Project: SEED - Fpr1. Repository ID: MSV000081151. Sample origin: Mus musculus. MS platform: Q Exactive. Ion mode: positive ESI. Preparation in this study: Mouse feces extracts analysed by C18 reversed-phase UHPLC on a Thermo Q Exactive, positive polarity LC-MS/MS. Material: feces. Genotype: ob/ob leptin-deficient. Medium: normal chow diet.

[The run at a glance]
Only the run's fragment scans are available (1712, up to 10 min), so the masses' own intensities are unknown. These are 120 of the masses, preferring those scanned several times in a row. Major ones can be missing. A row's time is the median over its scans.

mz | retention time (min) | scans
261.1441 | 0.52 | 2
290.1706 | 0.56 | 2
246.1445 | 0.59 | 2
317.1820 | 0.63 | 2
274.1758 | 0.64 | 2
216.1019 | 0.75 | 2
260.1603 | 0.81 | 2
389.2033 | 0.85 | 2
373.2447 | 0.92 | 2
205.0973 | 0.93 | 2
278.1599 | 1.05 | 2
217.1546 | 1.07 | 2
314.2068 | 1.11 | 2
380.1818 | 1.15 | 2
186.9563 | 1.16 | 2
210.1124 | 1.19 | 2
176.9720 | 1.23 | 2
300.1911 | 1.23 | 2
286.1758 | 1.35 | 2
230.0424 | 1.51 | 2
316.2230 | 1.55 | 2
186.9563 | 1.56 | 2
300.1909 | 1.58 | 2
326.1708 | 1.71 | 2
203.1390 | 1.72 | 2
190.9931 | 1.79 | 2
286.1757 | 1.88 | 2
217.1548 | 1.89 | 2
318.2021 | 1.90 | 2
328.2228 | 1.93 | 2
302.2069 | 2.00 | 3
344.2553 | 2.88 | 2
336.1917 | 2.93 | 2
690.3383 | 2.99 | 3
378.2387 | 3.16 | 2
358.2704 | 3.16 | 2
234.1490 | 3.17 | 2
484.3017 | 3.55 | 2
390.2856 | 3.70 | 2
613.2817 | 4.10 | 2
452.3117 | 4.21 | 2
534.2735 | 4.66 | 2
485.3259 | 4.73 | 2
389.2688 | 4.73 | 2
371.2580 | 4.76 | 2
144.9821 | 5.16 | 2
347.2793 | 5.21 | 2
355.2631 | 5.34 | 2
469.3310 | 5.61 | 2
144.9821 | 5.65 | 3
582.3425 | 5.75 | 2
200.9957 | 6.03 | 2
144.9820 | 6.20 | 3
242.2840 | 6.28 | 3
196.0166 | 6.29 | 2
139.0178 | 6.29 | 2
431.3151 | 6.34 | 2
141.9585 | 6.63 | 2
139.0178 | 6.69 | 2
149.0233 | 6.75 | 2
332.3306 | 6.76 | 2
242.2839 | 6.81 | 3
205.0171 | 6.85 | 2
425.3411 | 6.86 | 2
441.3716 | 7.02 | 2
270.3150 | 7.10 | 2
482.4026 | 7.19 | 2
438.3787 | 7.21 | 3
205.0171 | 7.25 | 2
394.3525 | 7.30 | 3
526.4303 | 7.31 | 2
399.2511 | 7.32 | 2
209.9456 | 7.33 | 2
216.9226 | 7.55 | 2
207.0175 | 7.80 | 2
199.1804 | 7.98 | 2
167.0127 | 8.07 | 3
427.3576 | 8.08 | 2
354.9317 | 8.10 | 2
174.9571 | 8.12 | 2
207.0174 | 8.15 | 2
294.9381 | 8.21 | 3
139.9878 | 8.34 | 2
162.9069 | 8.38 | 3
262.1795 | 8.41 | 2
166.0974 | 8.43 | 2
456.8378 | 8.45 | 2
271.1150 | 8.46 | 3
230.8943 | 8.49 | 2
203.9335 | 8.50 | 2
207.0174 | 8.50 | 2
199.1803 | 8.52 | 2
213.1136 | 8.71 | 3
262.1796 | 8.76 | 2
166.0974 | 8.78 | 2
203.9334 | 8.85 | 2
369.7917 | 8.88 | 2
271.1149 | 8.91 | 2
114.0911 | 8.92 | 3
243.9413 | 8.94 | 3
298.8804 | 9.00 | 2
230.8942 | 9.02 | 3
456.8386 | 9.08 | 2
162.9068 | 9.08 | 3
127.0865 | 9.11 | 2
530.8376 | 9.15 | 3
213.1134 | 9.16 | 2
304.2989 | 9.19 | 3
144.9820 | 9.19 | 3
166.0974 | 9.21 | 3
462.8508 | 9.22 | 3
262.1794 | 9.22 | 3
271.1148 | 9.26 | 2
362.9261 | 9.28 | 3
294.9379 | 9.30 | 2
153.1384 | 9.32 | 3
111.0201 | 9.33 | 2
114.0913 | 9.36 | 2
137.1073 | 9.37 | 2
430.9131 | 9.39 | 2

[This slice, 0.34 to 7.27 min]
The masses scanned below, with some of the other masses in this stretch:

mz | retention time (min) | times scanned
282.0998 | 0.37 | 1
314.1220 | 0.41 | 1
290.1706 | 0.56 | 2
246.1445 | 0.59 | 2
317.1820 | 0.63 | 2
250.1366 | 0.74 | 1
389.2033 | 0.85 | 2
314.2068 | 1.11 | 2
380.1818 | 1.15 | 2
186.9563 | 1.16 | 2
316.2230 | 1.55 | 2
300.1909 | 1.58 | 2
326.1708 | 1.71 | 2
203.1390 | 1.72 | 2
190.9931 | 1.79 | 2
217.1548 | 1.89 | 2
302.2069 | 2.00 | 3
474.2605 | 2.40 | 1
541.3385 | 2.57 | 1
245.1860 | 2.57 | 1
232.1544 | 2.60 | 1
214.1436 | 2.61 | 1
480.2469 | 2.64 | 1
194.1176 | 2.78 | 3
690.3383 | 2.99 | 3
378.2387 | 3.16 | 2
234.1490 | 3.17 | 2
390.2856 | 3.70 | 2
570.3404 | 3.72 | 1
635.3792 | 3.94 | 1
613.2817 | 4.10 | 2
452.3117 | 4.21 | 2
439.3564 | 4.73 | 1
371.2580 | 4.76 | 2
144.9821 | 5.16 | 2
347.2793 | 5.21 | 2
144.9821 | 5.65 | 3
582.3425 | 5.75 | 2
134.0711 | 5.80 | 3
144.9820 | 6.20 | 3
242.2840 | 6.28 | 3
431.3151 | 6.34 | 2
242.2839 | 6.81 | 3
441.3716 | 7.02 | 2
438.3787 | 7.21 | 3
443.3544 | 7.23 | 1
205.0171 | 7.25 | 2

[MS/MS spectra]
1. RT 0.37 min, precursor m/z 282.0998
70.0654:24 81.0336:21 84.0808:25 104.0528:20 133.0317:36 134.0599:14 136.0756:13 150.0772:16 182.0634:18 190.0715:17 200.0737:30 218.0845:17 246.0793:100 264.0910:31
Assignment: Ion C10H20NO6S+, likely [M+H]+ of C10H19NO6S; structure open.
Chance of each structure for C10H19NO6S [M+H]+: CSCCC(NCC(=O)C(O)C(O)CO)C(=O)O: 12% | something else: 88%
Annotated peaks: 70.0654 = C4H8N+ | 81.0336 = C5H5O+ | 84.0808 = C5H10N+ (C5H10O6S lost) | 104.0528 = C4H10NS+ (C6H10O6 lost) | 133.0317 = C5H9O2S+ (C5H11NO4 lost) | 134.0599 = C8H8NO+ | 136.0756 = C8H10NO+ | 182.0634 = C9H12NOS+ | 190.0715 = C7H12NO5+ (C3H8OS lost) | 200.0737 = C9H14NO2S+ | 218.0845 = C9H16NO3S+ (CH2O2 + H2O lost) | 246.0793 = C10H16NO4S+ (2 H2O lost) | 264.0910 = C10H18NO5S+ (H2O lost)

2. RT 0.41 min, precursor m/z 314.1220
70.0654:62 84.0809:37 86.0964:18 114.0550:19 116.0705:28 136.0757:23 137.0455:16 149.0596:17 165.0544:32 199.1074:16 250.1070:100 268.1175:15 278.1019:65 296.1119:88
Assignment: Ion formula probably C14H20NO7+.
Annotated peaks: 70.0654 = C4H8N+ | 84.0809 = C5H10N+ | 86.0964 = C5H12N+ | 114.0550 = C5H8NO2+ | 116.0705 = C5H10NO2+ (C9H10O5 lost) | 136.0757 = C8H10NO+ (C6H10O6 lost) | 149.0596 = C9H9O2+ (C5H11NO5 lost) | 165.0544 = C9H9O3+ (C5H11NO4 lost) | 250.1070 = C13H16NO4+ (CH2O2 + H2O lost) | 268.1175 = C13H18NO5+ (CH2O2 lost) | 278.1019 = C14H16NO5+ (2 H2O lost) | 296.1119 = C14H18NO6+ (H2O lost)

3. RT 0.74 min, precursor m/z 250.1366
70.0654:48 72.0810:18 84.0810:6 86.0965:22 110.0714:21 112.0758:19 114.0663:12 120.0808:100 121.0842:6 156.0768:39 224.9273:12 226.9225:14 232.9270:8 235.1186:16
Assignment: Fragments with one fitting formula: 120.0808 C8H10N+, 110.0714 C5H8N3+, 86.0965 C5H12N+, 84.0810 C5H10N+, 72.0810 C4H10N+, 70.0654 C4H8N+. Often a marker: 120.0808 (phenylalanine immonium), 110.0714 (histidine immonium), 86.0965 (leucine or isoleucine immonium); isomers are possible. No confident formula. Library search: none.

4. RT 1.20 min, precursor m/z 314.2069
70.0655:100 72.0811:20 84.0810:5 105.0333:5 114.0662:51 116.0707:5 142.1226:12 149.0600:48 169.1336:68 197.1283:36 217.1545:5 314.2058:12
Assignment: [M+H]+ of C15H27N3O4; a weak lead is Pro-Val-Val, CC(C)C(NC(=O)C(NC(=O)C1CCCN1)C(C)C)C(=O)O or something close to it.
Annotated peaks: 70.0655 = C4H8N+ | 72.0811 = C4H10N+ | 84.0810 = C5H10N+ | 105.0333 = C7H5O+ | 114.0662 = C4H8N3O+ | 142.1226 = C8H16NO+ (C7H12N2O3 lost) | 149.0600 = C9H9O2+ | 169.1336 = C9H17N2O+ (C6H11NO3 lost) | 197.1283 = C10H17N2O2+ (C5H11NO2 lost) | 217.1545 = C10H21N2O3+ (C5H7NO lost) | 314.2058 = precursor

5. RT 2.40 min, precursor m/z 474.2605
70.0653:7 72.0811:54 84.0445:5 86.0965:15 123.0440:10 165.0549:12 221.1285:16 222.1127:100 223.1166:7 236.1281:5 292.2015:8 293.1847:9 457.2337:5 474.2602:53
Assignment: [M+H]+ of C25H35N3O6; a weak lead is NCCCCN(CCCNC(=O)CCc1ccc(O)c(O)c1)C(=O)CCc1ccc(O)c(O)c1 or something close to it. Class: Phenols.
Chance of each structure for C25H35N3O6 [M+H]+: NCCCCN(CCCNC(=O)CCc1ccc(O)c(O)c1)C(=O)CCc1ccc(O)c(O)c1: 31% | Di-dihydrocaffeoyl spermidine, O=C(CCc1ccc(O)c(O)c1)NCCCCNCCCNC(=O)CCc1ccc(O)c(O)c1: 14% | NCCCN(CCCCNC(=O)CCc1ccc(O)c(O)c1)C(=O)CCc1ccc(O)c(O)c1: 7% | NCCCNCCCCN(C(=O)CCc1ccc(O)c(O)c1)C(=O)CCc1ccc(O)c(O)c1: 6% | something else: 42%
Annotated peaks: 70.0653 = C4H8N+ | 72.0811 = C4H10N+ | 84.0445 = C4H6NO+ | 86.0965 = C5H12N+ | 123.0440 = C7H7O2+ | 165.0549 = C9H9O3+ | 221.1285 = C12H17N2O2+ | 222.1127 = C12H16NO3+ | 236.1281 = C13H18NO3+ | 292.2015 = C16H26N3O2+ (C9H10O4 lost) | 457.2337 = C25H33N2O6+ (NH3 lost) | 474.2602 = precursor

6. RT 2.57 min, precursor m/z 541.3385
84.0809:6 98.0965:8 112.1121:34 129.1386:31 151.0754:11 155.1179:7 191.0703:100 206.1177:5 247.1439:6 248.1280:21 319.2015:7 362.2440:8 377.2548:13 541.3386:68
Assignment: Ion C30H45N4O5+, likely [M+H]+ of C30H44N4O5; structure open.
Annotated peaks: 84.0809 = C5H10N+ | 98.0965 = C6H12N+ | 112.1121 = C7H14N+ | 129.1386 = C7H17N2+ | 151.0754 = C9H11O2+ | 155.1179 = C8H15N2O+ | 191.0703 = C11H11O3+ | 206.1177 = C12H16NO2+ | 247.1439 = C14H19N2O2+ | 248.1280 = C14H18NO3+ | 319.2015 = C18H27N2O3+ | 362.2440 = C20H32N3O3+ (C10H13NO2 lost) | 377.2548 = C20H33N4O3+ (C10H12O2 lost) | 541.3386 = precursor

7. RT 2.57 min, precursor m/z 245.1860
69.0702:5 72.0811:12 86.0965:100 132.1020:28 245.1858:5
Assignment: C12H24N2O3, seen as [M+H]+. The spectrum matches H-Leu-Ile-OH, O=C(O)C(NC(=O)C(N)CC(C)C)C(C)CC (MSI level 2). Isomers are not excluded. Belongs to Organic acids and derivatives > Carboxylic acids and derivatives.
Annotated peaks: 69.0702 = C5H9+ (C7H16N2O3 lost) | 72.0811 = C4H10N+ (C8H15NO3 lost) | 86.0965 = C5H12N+ (C7H13NO3 lost) | 132.1020 = C6H14NO2+ (C6H11NO lost) | 245.1858 = precursor

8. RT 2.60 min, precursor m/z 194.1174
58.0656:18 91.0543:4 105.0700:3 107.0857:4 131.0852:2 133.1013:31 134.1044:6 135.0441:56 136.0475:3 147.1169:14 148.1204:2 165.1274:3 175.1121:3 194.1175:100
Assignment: Ion formula C11H16NO2+; adduct and structure open.
Annotated peaks: 58.0656 = C3H8N+ (C8H8O2 lost) | 91.0543 = C7H7+ (C4H9NO2 lost) | 105.0700 = C8H9+ (C3H7NO2 lost) | 107.0857 = C8H11+ (C3H5NO2 lost) | 131.0852 = C10H11+ (CH5NO2 lost) | 133.1013 = C10H13+ (CH3NO2 lost) | 135.0441 = C8H7O2+ (C3H9N lost) | 194.1175 = precursor

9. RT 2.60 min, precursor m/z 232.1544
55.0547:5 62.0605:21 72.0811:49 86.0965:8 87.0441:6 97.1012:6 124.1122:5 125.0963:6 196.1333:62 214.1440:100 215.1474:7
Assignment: Ion formula C11H22NO4+; adduct and structure open.
Annotated peaks: 55.0547 = C4H7+ (C7H15NO4 lost) | 62.0605 = C2H8NO+ (C9H14O3 lost) | 72.0811 = C4H10N+ (C7H12O4 lost) | 86.0965 = C5H12N+ (C6H10O4 lost) | 87.0441 = C4H7O2+ (C7H15NO2 lost) | 97.1012 = C7H13+ (C4H9NO4 lost) | 124.1122 = C8H14N+ (C3H8O4 lost) | 125.0963 = C8H13O+ (C3H9NO3 lost) | 196.1333 = C11H18NO2+ (2 H2O lost) | 214.1440 = C11H20NO3+ (H2O lost)

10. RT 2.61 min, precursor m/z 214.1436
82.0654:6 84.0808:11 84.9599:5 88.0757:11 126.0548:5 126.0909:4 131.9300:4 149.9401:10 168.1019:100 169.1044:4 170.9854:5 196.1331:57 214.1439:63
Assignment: Ion formula C11H20NO3+; adduct and structure open.
Annotated peaks: 82.0654 = C5H8N+ (C6H12O3 lost) | 84.0808 = C5H10N+ (C6H10O3 lost) | 88.0757 = C4H10NO+ (C7H10O2 lost) | 126.0548 = C6H8NO2+ (C5H12O lost) | 126.0909 = C7H12NO+ (C4H8O2 lost) | 168.1019 = C9H14NO2+ (C2H6O lost) | 196.1331 = C11H18NO2+ (H2O lost) | 214.1439 = precursor

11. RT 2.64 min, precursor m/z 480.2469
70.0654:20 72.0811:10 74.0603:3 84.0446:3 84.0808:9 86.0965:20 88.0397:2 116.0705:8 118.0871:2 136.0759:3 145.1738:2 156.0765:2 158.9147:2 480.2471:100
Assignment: Ion C25H35N3NaO5+, likely [M+Na]+ of C25H35N3O5; structure open. Class: Phenols. Another ion of the same compound would help confirm this.
Annotated peaks: 70.0654 = C4H8N+ | 72.0811 = C4H10N+ | 74.0603 = C3H8NO+ | 84.0446 = C4H6NO+ | 84.0808 = C5H10N+ | 86.0965 = C5H12N+ | 88.0397 = C3H6NO2+ | 116.0705 = C5H10NO2+ | 118.0871 = C5H12NO2+ | 136.0759 = C8H10NO+ | 156.0765 = C6H10N3O2+ | 480.2471 = precursor

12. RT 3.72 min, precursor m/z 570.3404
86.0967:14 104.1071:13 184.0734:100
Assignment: Tentatively the lipid LPC 18:1;O3 (C26H52NO10P, [M+H]+).
Annotated peaks: 86.0967 = C5H12N+ | 104.1071 = C5H14NO+ | 184.0734 = C5H15NO4P+

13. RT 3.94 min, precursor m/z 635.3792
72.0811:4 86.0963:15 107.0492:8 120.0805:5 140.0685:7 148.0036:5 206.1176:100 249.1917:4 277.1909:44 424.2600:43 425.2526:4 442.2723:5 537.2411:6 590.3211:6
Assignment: Fragments with one fitting formula: 120.0805 C8H10N+, 107.0492 C7H7O+, 86.0963 C5H12N+. Often a marker: 86.0963 (leucine or isoleucine immonium); isomers are possible. No confident formula. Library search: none.

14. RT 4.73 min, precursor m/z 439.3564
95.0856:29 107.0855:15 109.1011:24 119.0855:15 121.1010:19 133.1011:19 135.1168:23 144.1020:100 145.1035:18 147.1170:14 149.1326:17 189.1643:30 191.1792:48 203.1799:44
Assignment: Ion formula C30H47O2+; adduct and structure open. Class: Prenol lipids.
Annotated peaks: 95.0856 = C7H11+ | 107.0855 = C8H11+ | 109.1011 = C8H13+ | 119.0855 = C9H11+ | 121.1010 = C9H13+ | 133.1011 = C10H13+ | 135.1168 = C10H15+ | 147.1170 = C11H15+ | 149.1326 = C11H17+ | 189.1643 = C14H21+ | 191.1792 = C14H23+ | 203.1799 = C15H23+

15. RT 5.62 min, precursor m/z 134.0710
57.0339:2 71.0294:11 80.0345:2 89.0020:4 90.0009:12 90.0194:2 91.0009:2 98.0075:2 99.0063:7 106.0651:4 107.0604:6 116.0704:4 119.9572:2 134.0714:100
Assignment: Ion formula C7H8N3+; adduct and structure open. A better scan would help confirm this.

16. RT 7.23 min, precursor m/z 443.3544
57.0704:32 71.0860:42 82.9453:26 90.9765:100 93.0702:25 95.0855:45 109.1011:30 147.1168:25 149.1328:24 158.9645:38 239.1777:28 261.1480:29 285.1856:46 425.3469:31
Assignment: Fragments with one fitting formula: 149.1328 C11H17+, 147.1168 C11H15+, 109.1011 C8H13+, 95.0855 C7H11+, 93.0702 C7H9+, 71.0860 C5H11+, 57.0704 C4H9+. No confident formula. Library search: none.

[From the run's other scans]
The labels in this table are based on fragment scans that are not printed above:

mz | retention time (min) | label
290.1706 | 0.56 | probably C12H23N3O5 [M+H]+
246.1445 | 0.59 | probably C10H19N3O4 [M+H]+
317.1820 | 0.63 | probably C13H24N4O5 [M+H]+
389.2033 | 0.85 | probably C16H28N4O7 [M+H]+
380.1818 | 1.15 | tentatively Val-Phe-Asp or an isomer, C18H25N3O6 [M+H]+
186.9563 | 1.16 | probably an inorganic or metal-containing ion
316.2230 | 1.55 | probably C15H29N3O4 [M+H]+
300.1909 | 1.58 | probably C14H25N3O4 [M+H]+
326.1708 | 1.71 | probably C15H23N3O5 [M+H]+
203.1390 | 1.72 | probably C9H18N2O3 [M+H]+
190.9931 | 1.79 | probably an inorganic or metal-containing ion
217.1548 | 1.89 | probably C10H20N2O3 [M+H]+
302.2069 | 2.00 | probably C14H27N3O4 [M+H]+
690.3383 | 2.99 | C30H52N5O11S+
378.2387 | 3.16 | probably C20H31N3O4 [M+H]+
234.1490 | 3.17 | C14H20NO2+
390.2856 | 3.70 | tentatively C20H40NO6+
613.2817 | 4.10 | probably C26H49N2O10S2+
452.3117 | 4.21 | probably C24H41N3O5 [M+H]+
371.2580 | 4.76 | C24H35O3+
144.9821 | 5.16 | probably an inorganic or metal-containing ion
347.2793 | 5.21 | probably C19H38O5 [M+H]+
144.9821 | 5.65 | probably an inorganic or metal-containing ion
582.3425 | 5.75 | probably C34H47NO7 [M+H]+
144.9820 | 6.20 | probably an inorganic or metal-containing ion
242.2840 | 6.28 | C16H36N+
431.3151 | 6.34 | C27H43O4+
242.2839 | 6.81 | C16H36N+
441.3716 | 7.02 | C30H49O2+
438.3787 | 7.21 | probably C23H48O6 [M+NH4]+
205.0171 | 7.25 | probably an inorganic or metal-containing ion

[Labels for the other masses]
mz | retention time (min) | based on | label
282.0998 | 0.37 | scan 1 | probably C10H19NO6S [M+H]+
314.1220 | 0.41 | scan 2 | tentatively C14H20NO7+
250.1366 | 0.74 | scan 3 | unlabelled
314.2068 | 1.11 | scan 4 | tentatively Pro-Val-Val or an isomer, C15H27N3O4 [M+H]+
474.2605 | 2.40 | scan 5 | tentatively NCCCCN(CCCNC(=O)CCc1ccc(O)c(O)c1)C(=O)CCc1ccc(O)c(O)c1 or an isomer, C25H35N3O6 [M+H]+
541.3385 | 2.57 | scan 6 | probably C30H44N4O5 [M+H]+
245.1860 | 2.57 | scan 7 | putatively H-Leu-Ile-OH or an isomer, C12H24N2O3 [M+H]+
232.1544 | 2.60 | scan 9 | C11H22NO4+
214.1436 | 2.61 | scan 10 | C11H20NO3+
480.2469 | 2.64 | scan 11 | probably C25H35N3O5 [M+Na]+
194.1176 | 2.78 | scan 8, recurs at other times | C11H16NO2+ (perhaps background, or a peak's tail)
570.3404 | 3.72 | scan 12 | tentatively LPC 18:1;O3, C26H52NO10P [M+H]+
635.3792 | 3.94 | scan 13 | unlabelled
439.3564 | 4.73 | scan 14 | C30H47O2+
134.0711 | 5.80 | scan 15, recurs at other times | probably C7H8N3+ (perhaps background, or a peak's tail)
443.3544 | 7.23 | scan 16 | unlabelled